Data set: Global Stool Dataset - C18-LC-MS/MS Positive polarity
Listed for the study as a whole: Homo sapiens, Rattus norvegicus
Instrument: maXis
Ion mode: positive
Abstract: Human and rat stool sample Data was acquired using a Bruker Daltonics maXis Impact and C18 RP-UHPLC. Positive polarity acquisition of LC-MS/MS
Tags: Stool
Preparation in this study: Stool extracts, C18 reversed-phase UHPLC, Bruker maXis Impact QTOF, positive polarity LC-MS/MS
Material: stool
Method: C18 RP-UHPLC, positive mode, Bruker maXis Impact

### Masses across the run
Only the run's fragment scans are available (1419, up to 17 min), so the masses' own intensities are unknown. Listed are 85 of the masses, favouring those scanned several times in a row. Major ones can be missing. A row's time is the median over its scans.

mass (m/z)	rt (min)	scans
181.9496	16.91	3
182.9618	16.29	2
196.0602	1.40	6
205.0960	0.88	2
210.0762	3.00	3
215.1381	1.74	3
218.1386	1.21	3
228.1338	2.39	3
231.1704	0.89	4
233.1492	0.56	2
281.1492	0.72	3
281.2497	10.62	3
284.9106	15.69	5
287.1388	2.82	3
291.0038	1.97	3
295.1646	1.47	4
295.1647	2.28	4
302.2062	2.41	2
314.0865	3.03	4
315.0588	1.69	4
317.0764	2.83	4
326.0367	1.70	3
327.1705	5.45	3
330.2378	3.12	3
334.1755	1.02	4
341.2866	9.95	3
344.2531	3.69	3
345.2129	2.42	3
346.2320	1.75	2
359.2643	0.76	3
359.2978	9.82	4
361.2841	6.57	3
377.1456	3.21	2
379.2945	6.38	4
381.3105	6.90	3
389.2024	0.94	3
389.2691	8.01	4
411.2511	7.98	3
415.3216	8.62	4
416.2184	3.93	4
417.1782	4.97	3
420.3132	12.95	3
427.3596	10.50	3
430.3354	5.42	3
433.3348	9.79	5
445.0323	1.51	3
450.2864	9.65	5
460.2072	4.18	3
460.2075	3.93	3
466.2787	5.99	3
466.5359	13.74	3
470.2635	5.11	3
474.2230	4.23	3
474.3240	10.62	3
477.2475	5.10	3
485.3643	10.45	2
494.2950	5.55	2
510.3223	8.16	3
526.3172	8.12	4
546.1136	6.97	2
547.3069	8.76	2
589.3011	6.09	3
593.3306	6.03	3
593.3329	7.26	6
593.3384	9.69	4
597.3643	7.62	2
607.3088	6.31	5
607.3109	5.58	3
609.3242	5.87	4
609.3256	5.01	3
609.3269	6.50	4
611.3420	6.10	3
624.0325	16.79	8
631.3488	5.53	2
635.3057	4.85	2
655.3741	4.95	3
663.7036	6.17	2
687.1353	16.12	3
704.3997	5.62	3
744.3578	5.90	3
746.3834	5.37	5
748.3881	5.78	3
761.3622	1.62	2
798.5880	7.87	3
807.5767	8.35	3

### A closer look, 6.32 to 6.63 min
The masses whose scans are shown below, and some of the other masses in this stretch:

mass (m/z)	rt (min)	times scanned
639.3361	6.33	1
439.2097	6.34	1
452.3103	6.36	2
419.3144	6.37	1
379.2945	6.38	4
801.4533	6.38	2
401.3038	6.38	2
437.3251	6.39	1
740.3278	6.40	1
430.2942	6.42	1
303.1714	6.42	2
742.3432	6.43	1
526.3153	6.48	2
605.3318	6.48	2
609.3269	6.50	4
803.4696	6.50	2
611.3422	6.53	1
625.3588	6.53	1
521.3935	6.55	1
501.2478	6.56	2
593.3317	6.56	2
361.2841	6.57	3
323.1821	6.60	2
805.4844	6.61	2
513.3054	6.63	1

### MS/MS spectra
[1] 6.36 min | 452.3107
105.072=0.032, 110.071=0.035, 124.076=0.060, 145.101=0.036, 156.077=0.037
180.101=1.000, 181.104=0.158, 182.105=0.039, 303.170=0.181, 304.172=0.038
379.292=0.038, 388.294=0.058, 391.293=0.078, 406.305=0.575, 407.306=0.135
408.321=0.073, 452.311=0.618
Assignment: C24H42N3O5+; most likely C24H41N3O5 as [M+H]+. No structure assigned. This scan alone may not settle the call. Estimated probability 0.74.
Ranked candidates for C24H41N3O5 [M+H]+: O=C(O)CCCCCCCCCCCCCCCCC(=O)NC(Cc1cnc[nH]1)C(=O)O (in silico): 13%; something else: 87%
Peak assignments: 124.076 C7H10NO+; 180.101 C10H14NO2+; 388.294 C23H38N3O2+ loss of CH2O2 + H2O; 391.293 C23H39N2O3+ loss of CH3NO2; 406.305 C23H40N3O3+ loss of CH2O2; 408.321 C23H42N3O3+ loss of CO2; 452.311 C24H42N3O5+ precursor

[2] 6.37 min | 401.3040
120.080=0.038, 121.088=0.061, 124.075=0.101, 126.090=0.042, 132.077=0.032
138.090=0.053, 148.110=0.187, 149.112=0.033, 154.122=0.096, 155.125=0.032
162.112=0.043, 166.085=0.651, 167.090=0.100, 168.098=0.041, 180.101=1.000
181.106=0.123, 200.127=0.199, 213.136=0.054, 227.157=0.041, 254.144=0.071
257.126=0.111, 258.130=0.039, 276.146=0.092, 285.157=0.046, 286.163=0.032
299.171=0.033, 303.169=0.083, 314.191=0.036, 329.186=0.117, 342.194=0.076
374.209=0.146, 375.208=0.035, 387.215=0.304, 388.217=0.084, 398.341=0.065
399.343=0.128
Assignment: Best ion formula, uncertain: C26H41O3+. This scan alone may not settle the call. Some main peaks are unassigned, so the spectrum may be mixed.

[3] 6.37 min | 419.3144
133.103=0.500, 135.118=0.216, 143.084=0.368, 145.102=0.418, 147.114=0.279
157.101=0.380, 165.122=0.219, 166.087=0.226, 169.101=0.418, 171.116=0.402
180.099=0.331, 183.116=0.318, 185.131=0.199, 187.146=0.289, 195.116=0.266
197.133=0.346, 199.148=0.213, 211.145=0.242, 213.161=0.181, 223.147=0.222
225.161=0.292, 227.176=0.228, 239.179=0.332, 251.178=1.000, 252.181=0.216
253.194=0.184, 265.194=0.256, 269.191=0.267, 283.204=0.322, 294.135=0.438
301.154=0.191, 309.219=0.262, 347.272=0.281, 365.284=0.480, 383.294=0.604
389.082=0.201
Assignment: Composition C26H43O4+; not identified further. This scan alone may not settle the call. Estimated probability 0.96.
Peak assignments: 135.118 C10H15+; 143.084 C11H11+; 145.102 C11H13+; 157.101 C12H13+; 169.101 C13H13+; 171.116 C13H15+; 183.116 C14H15+; 185.131 C14H17+; 187.146 C14H19+; 195.116 C15H15+; 197.133 C15H17+; 199.148 C15H19+; 223.147 C17H19+; 225.161 C17H21+; 227.176 C17H23+ loss of C9H20O4; 347.272 C26H35+; 365.284 C26H37O+ loss of 3 H2O; 383.294 C26H39O2+ loss of 2 H2O

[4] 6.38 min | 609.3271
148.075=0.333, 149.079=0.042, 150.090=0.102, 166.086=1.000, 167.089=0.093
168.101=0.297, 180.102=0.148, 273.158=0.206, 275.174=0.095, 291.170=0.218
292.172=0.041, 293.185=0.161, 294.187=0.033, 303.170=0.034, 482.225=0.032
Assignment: C33H45N4O7+; most likely C33H44N4O7 as [M+H]+. No structure assigned. Estimated probability 0.87.
Ranked candidates for C33H44N4O7 [M+H]+: CCC1=C(C)C(Cc2[nH]c(Cc3[nH]c(CC4NC(=O)C(C)=C4CCO)c(C)c3CCC(=O)O)c(CCC(=O)O)c2C)NC1=O: 10%; something else: 90%
Peak assignments: 148.075 C9H10NO+; 150.090 C9H12NO+; 166.086 C9H12NO2+; 168.101 C9H14NO2+; 180.102 C10H14NO2+; 275.174 C16H23N2O2+; 291.170 C16H23N2O3+; 293.185 C16H25N2O3+

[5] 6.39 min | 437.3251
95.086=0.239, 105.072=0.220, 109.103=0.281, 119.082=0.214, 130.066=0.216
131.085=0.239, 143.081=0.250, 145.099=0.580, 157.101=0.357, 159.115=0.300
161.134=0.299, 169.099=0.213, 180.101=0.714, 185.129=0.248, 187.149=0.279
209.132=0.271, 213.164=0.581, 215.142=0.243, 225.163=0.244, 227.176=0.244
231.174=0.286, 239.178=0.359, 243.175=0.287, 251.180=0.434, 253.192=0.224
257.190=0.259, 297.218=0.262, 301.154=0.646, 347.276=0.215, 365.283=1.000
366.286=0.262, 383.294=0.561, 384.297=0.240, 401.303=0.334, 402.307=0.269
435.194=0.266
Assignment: C26H45O5+; most likely C26H44O5 as [M+H]+. No structure assigned. Estimated probability 0.73.
Peak assignments: 95.086 C7H11+; 109.103 C8H13+; 131.085 C10H11+; 157.101 C12H13+; 159.115 C12H15+; 169.099 C13H13+; 187.149 C14H19+; 209.132 C16H17+; 213.164 C16H21+; 215.142 C15H19O+; 225.163 C17H21+; 227.176 C17H23+; 231.174 C16H23O+; 239.178 C18H23+; 365.283 C26H37O+; 383.294 C26H39O2+ loss of 3 H2O; 401.303 C26H41O3+ loss of 2 H2O

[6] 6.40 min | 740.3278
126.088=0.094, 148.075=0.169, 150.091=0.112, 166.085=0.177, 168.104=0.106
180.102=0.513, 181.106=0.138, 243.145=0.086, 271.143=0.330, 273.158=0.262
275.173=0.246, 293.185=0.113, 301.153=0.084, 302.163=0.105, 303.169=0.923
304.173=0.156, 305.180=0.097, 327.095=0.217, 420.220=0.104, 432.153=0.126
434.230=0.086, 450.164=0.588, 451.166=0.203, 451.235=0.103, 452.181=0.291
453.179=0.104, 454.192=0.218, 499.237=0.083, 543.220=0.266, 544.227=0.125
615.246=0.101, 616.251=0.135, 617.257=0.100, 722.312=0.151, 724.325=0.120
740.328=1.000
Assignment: Neutral losses: H2O to 722.312. Candidate ion formulas, none certain: C39H50NO13+, score 0.11.

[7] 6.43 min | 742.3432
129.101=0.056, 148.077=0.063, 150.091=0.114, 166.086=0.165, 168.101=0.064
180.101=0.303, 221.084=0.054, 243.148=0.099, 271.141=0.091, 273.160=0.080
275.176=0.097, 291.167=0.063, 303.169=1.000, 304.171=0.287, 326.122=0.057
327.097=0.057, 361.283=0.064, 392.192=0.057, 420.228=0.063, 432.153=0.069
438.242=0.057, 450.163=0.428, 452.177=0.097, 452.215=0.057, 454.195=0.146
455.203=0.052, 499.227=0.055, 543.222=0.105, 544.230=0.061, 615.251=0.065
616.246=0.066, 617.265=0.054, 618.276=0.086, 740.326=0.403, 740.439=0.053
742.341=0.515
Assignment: Candidate ion formulas, none certain: C39H52NO13+, score 0.21.

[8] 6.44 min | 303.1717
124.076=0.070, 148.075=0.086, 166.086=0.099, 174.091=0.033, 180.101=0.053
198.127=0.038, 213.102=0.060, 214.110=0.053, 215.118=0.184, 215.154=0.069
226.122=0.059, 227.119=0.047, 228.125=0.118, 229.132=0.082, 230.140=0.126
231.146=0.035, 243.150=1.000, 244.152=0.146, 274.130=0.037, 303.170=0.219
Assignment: [M+H]+ of C17H22N2O3; a weak lead is CCC1=C(C)C(=O)NC1=Cc1[nH]c(C)c(CCC(=O)O)c1C or something close to it. Estimated probability 0.52.
Ranked candidates for C17H22N2O3 [M+H]+: CCC1=C(C)C(=O)NC1=Cc1[nH]c(C)c(CCC(=O)O)c1C: 20%; CCC1=C(CC)C(=Cc2[nH]cc(CCC(=O)O)c2C)NC1=O: 4%; CCC1=C(C)C(=O)NC1=Cc1cc(C)c(CCCC(=O)O)[nH]1: 3%; something else: 73%
Peak assignments: 124.076 C7H10NO+ loss of C10H13NO2; 148.075 C9H10NO+ loss of C8H13NO2; 166.086 C9H12NO2+ loss of C8H11NO; 180.101 C10H14NO2+ loss of C7H9NO; 213.102 C13H13N2O+ loss of C4H10O2; 215.118 C13H15N2O+ loss of C4H8O2; 215.154 C14H19N2+ loss of C3H4O3; 226.122 C15H16NO+ loss of C2H7NO2; 227.119 C14H15N2O+ loss of C3H8O2; 229.132 C14H17N2O+ loss of C3H6O2; 243.150 C15H19N2O+ loss of C2H4O2; 303.170 C17H23N2O3+ precursor

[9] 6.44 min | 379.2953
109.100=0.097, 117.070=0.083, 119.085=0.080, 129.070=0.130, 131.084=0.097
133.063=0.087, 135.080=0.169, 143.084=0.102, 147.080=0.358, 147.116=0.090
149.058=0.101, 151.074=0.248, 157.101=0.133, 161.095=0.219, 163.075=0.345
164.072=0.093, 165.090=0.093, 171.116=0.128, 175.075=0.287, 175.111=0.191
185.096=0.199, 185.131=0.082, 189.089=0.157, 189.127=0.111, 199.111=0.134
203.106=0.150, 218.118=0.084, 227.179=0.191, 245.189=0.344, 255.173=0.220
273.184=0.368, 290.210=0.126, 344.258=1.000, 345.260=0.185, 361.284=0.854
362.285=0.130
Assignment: C22H39N2O3+; most likely C22H38N2O3 as [M+H]+. No structure assigned. Estimated probability 0.87.
Peak assignments: 109.100 C8H13+; 117.070 C9H9+; 119.085 C9H11+; 129.070 C10H9+; 131.084 C10H11+; 133.063 C9H9O+; 135.080 C9H11O+; 143.084 C11H11+; 147.080 C10H11O+; 147.116 C11H15+; 149.058 C9H9O2+; 151.074 C9H11O2+; 157.101 C12H13+; 161.095 C11H13O+; 163.075 C10H11O2+; 165.090 C10H13O2+; 171.116 C13H15+; 175.075 C11H11O2+; 175.111 C12H15O+; 185.096 C13H13O+; 185.131 C14H17+; 189.089 C12H13O2+; 189.127 C13H17O+ loss of C9H22N2O2; 199.111 C14H15O+; 203.106 C13H15O2+; 245.189 C17H25O+ loss of C5H14N2O2; 290.210 C18H28NO2+ loss of C4H11NO; 344.258 C22H34NO2+ loss of H2O + NH3; 361.284 C22H37N2O2+ loss of H2O

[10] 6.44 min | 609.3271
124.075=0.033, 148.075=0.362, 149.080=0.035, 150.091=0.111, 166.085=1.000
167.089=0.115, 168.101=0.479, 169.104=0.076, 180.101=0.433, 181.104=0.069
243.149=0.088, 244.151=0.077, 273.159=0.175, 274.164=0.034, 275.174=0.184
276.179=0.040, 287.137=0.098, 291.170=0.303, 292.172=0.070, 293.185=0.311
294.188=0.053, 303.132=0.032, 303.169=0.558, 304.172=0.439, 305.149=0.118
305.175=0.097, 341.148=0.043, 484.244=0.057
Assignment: C33H45N4O7+; most likely C33H44N4O7 as [M+H]+. No structure assigned. Estimated probability 0.84. Likely class: Tetrapyrroles and derivatives.
Ranked candidates for C33H44N4O7 [M+H]+: CCC1=C(C)C(Cc2[nH]c(Cc3[nH]c(CC4NC(=O)C(C)=C4CCO)c(C)c3CCC(=O)O)c(CCC(=O)O)c2C)NC1=O: 10%; something else: 90%
Peak assignments: 148.075 C9H10NO+; 150.091 C9H12NO+; 166.085 C9H12NO2+; 168.101 C9H14NO2+; 180.101 C10H14NO2+; 243.149 C15H19N2O+; 244.151 C12H22NO4+; 273.159 C16H21N2O2+; 275.174 C16H23N2O2+; 293.185 C16H25N2O3+; 303.169 C17H23N2O3+; 305.149 C16H21N2O4+

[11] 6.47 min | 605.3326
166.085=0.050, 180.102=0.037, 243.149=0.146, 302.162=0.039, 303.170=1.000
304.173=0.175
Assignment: C34H45N4O6+; most likely C17H22N2O3 as [2M+H]+. No structure assigned. Another ion of the same compound would help confirm this. Estimated probability 0.80.
Peak assignments: 166.085 C9H12NO2+; 243.149 C15H19N2O+

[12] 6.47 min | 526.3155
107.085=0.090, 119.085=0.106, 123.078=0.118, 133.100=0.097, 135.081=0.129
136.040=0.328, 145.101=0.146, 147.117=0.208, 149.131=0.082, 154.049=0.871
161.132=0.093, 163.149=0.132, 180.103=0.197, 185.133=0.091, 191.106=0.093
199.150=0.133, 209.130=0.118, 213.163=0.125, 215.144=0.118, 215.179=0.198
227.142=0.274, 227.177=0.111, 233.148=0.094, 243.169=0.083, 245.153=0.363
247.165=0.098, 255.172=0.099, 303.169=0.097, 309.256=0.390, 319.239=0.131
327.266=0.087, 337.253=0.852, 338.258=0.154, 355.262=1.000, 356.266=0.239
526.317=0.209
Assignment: Fragments with one fitting formula: 163.149 C12H19+. Candidate ion formulas, none certain: C31H44NO6+, score 0.37. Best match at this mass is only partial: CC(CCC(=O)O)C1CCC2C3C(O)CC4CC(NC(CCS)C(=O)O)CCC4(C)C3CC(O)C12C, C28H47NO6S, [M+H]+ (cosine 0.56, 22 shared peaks). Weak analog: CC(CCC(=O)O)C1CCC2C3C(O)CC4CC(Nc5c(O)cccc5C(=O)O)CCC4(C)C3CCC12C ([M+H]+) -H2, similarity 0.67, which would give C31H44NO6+.

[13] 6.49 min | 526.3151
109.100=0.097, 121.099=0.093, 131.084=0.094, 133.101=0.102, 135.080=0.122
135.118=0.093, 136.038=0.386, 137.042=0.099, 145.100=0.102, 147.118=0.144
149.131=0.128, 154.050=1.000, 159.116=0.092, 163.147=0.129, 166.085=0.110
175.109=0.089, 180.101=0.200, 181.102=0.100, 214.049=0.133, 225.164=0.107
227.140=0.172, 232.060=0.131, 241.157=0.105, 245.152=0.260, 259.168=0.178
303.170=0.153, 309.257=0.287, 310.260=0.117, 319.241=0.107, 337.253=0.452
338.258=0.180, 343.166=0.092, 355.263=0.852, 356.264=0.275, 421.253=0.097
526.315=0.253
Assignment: Fragments with one fitting formula: 135.118 C10H15+. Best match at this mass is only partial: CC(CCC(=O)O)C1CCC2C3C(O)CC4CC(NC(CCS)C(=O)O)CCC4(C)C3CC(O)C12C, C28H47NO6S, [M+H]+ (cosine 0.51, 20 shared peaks). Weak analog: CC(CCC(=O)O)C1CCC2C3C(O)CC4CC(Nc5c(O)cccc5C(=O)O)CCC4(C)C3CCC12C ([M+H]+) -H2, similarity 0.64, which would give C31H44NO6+.

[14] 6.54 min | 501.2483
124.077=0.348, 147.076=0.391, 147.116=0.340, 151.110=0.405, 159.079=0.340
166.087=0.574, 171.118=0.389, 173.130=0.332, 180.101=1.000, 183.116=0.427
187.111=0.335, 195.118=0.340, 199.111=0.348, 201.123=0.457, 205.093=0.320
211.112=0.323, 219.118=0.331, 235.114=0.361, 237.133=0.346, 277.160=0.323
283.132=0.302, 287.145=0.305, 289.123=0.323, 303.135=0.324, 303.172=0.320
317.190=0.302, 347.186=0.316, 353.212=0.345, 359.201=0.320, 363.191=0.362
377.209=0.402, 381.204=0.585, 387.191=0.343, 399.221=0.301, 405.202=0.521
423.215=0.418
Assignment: Best ion formula, uncertain: C28H37O8+. Estimated probability 0.53.
Peak assignments: 147.116 C11H15+; 151.110 C10H15O+; 159.079 C11H11O+; 171.118 C13H15+; 173.130 C13H17+; 183.116 C14H15+; 187.111 C13H15O+; 195.118 C15H15+; 199.111 C14H15O+; 211.112 C15H15O+; 219.118 C17H15+; 235.114 C17H15O+; 237.133 C10H21O6+; 277.160 C20H21O+; 283.132 C18H19O3+; 287.145 C14H23O6+; 303.172 C22H23O+ loss of C6H14O7; 317.190 C23H25O+ loss of C5H12O7; 347.186 C20H27O5+ loss of C8H10O3; 363.191 C24H27O3+ loss of C4H10O5; 377.209 C25H29O3+ loss of C3H8O5; 381.204 C24H29O4+ loss of C4H8O4; 387.191 C26H27O3+; 405.202 C26H29O4+; 423.215 C26H31O5+ loss of C2H6O3

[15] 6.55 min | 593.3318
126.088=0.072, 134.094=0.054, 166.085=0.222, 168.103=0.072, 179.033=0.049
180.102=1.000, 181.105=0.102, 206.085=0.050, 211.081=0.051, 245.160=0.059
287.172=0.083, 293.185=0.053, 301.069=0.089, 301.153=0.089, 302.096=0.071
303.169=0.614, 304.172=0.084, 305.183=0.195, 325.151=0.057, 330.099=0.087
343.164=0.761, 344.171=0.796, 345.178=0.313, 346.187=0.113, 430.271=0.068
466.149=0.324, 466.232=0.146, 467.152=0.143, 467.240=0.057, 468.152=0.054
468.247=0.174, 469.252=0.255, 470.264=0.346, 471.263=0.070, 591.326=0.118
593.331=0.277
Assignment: C33H45N4O6+; most likely C33H44N4O6 as [M+H]+. No structure assigned. Estimated probability 0.88.
Ranked candidates for C33H44N4O6 [M+H]+: Urobilinogen, CCC1=C(C)C(Cc2[nH]c(Cc3[nH]c(CC4NC(=O)C(C)=C4CC)c(C)c3CCC(=O)O)c(CCC(=O)O)c2C)NC1=O: 46%; CCC1=C(C)C(Cc2[nH]c(Cc3[nH]c(CC4NC(=O)C(CC)=C4C)c(C)c3CCC(=O)O)c(CCC(=O)O)c2C)NC1=O: 5%; CCC1=C(C)C(Cc2[nH]c(Cc3[nH]c(C=C4NC(=O)C(C)C4CC)c(C)c3CCC(=O)O)c(CCC(=O)O)c2C)NC1=O: 3%; something else: 46%
Peak assignments: 134.094 C9H12N+; 166.085 C9H12NO2+; 168.103 C9H14NO2+; 180.102 C10H14NO2+; 211.081 C8H11N4O3+; 245.160 C10H21N4O3+; 293.185 C16H25N2O3+; 302.096 C23H12N+; 467.240 C28H35O6+ loss of C5H10N4

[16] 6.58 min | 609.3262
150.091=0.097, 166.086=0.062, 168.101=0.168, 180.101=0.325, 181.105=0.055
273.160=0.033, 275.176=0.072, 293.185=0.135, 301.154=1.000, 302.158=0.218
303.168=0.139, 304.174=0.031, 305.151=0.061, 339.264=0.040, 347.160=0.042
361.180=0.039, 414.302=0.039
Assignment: C33H45N4O7+; most likely C33H44N4O7 as [M+H]+. No structure assigned. Estimated probability 0.91.
Ranked candidates for C33H44N4O7 [M+H]+: C=CC1=C(C)C(Cc2[nH]c(Cc3[nH]c(CC4NC(=O)C(C)C4CCO)c(C)c3CCC(=O)O)c(CCC(=O)O)c2C)NC1=O: 12%; something else: 88%
Peak assignments: 150.091 C9H12NO+; 166.086 C9H12NO2+; 168.101 C9H14NO2+; 180.101 C10H14NO2+; 293.185 C16H25N2O3+; 301.154 C17H21N2O3+

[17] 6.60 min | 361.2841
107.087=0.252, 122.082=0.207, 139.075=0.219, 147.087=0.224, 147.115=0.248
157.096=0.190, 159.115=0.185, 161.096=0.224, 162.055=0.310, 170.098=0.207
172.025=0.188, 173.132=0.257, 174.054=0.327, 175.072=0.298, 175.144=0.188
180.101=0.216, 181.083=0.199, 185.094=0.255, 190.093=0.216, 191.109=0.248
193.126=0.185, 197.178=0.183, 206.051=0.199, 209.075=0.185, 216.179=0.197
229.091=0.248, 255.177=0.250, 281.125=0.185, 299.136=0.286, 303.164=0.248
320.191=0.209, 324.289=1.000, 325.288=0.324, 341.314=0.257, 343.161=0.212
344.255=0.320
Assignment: Neutral losses: NH3 to 344.255. Fragments with one fitting formula: 107.087 C8H11+.

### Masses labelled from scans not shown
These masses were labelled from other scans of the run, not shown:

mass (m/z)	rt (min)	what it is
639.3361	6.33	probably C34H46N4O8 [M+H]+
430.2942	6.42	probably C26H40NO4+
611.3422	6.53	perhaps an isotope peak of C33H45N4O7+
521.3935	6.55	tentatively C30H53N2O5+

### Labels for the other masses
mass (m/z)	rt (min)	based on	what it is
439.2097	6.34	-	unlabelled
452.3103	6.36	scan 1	probably C24H41N3O5 [M+H]+
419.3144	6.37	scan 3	probably C26H43O4+
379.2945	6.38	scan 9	probably C22H38N2O3 [M+H]+
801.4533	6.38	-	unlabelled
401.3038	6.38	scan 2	tentatively C26H41O3+ (the spectrum may be mixed)
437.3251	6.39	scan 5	probably C26H44O5 [M+H]+
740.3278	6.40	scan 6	unlabelled
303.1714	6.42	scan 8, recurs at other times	tentatively CCC1=C(C)C(=O)NC1=Cc1[nH]c(C)c(CCC(=O)O)c1C or an isomer, C17H22N2O3 [M+H]+ (perhaps background, or a peak's tail)
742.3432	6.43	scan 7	unlabelled
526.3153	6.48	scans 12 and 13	unlabelled
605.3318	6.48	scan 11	probably C17H22N2O3 [2M+H]+
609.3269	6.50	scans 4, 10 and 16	probably C33H44N4O7 [M+H]+
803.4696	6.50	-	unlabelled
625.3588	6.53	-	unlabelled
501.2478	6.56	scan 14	tentatively C28H37O8+
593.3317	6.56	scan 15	probably C33H44N4O6 [M+H]+
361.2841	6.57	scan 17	unlabelled
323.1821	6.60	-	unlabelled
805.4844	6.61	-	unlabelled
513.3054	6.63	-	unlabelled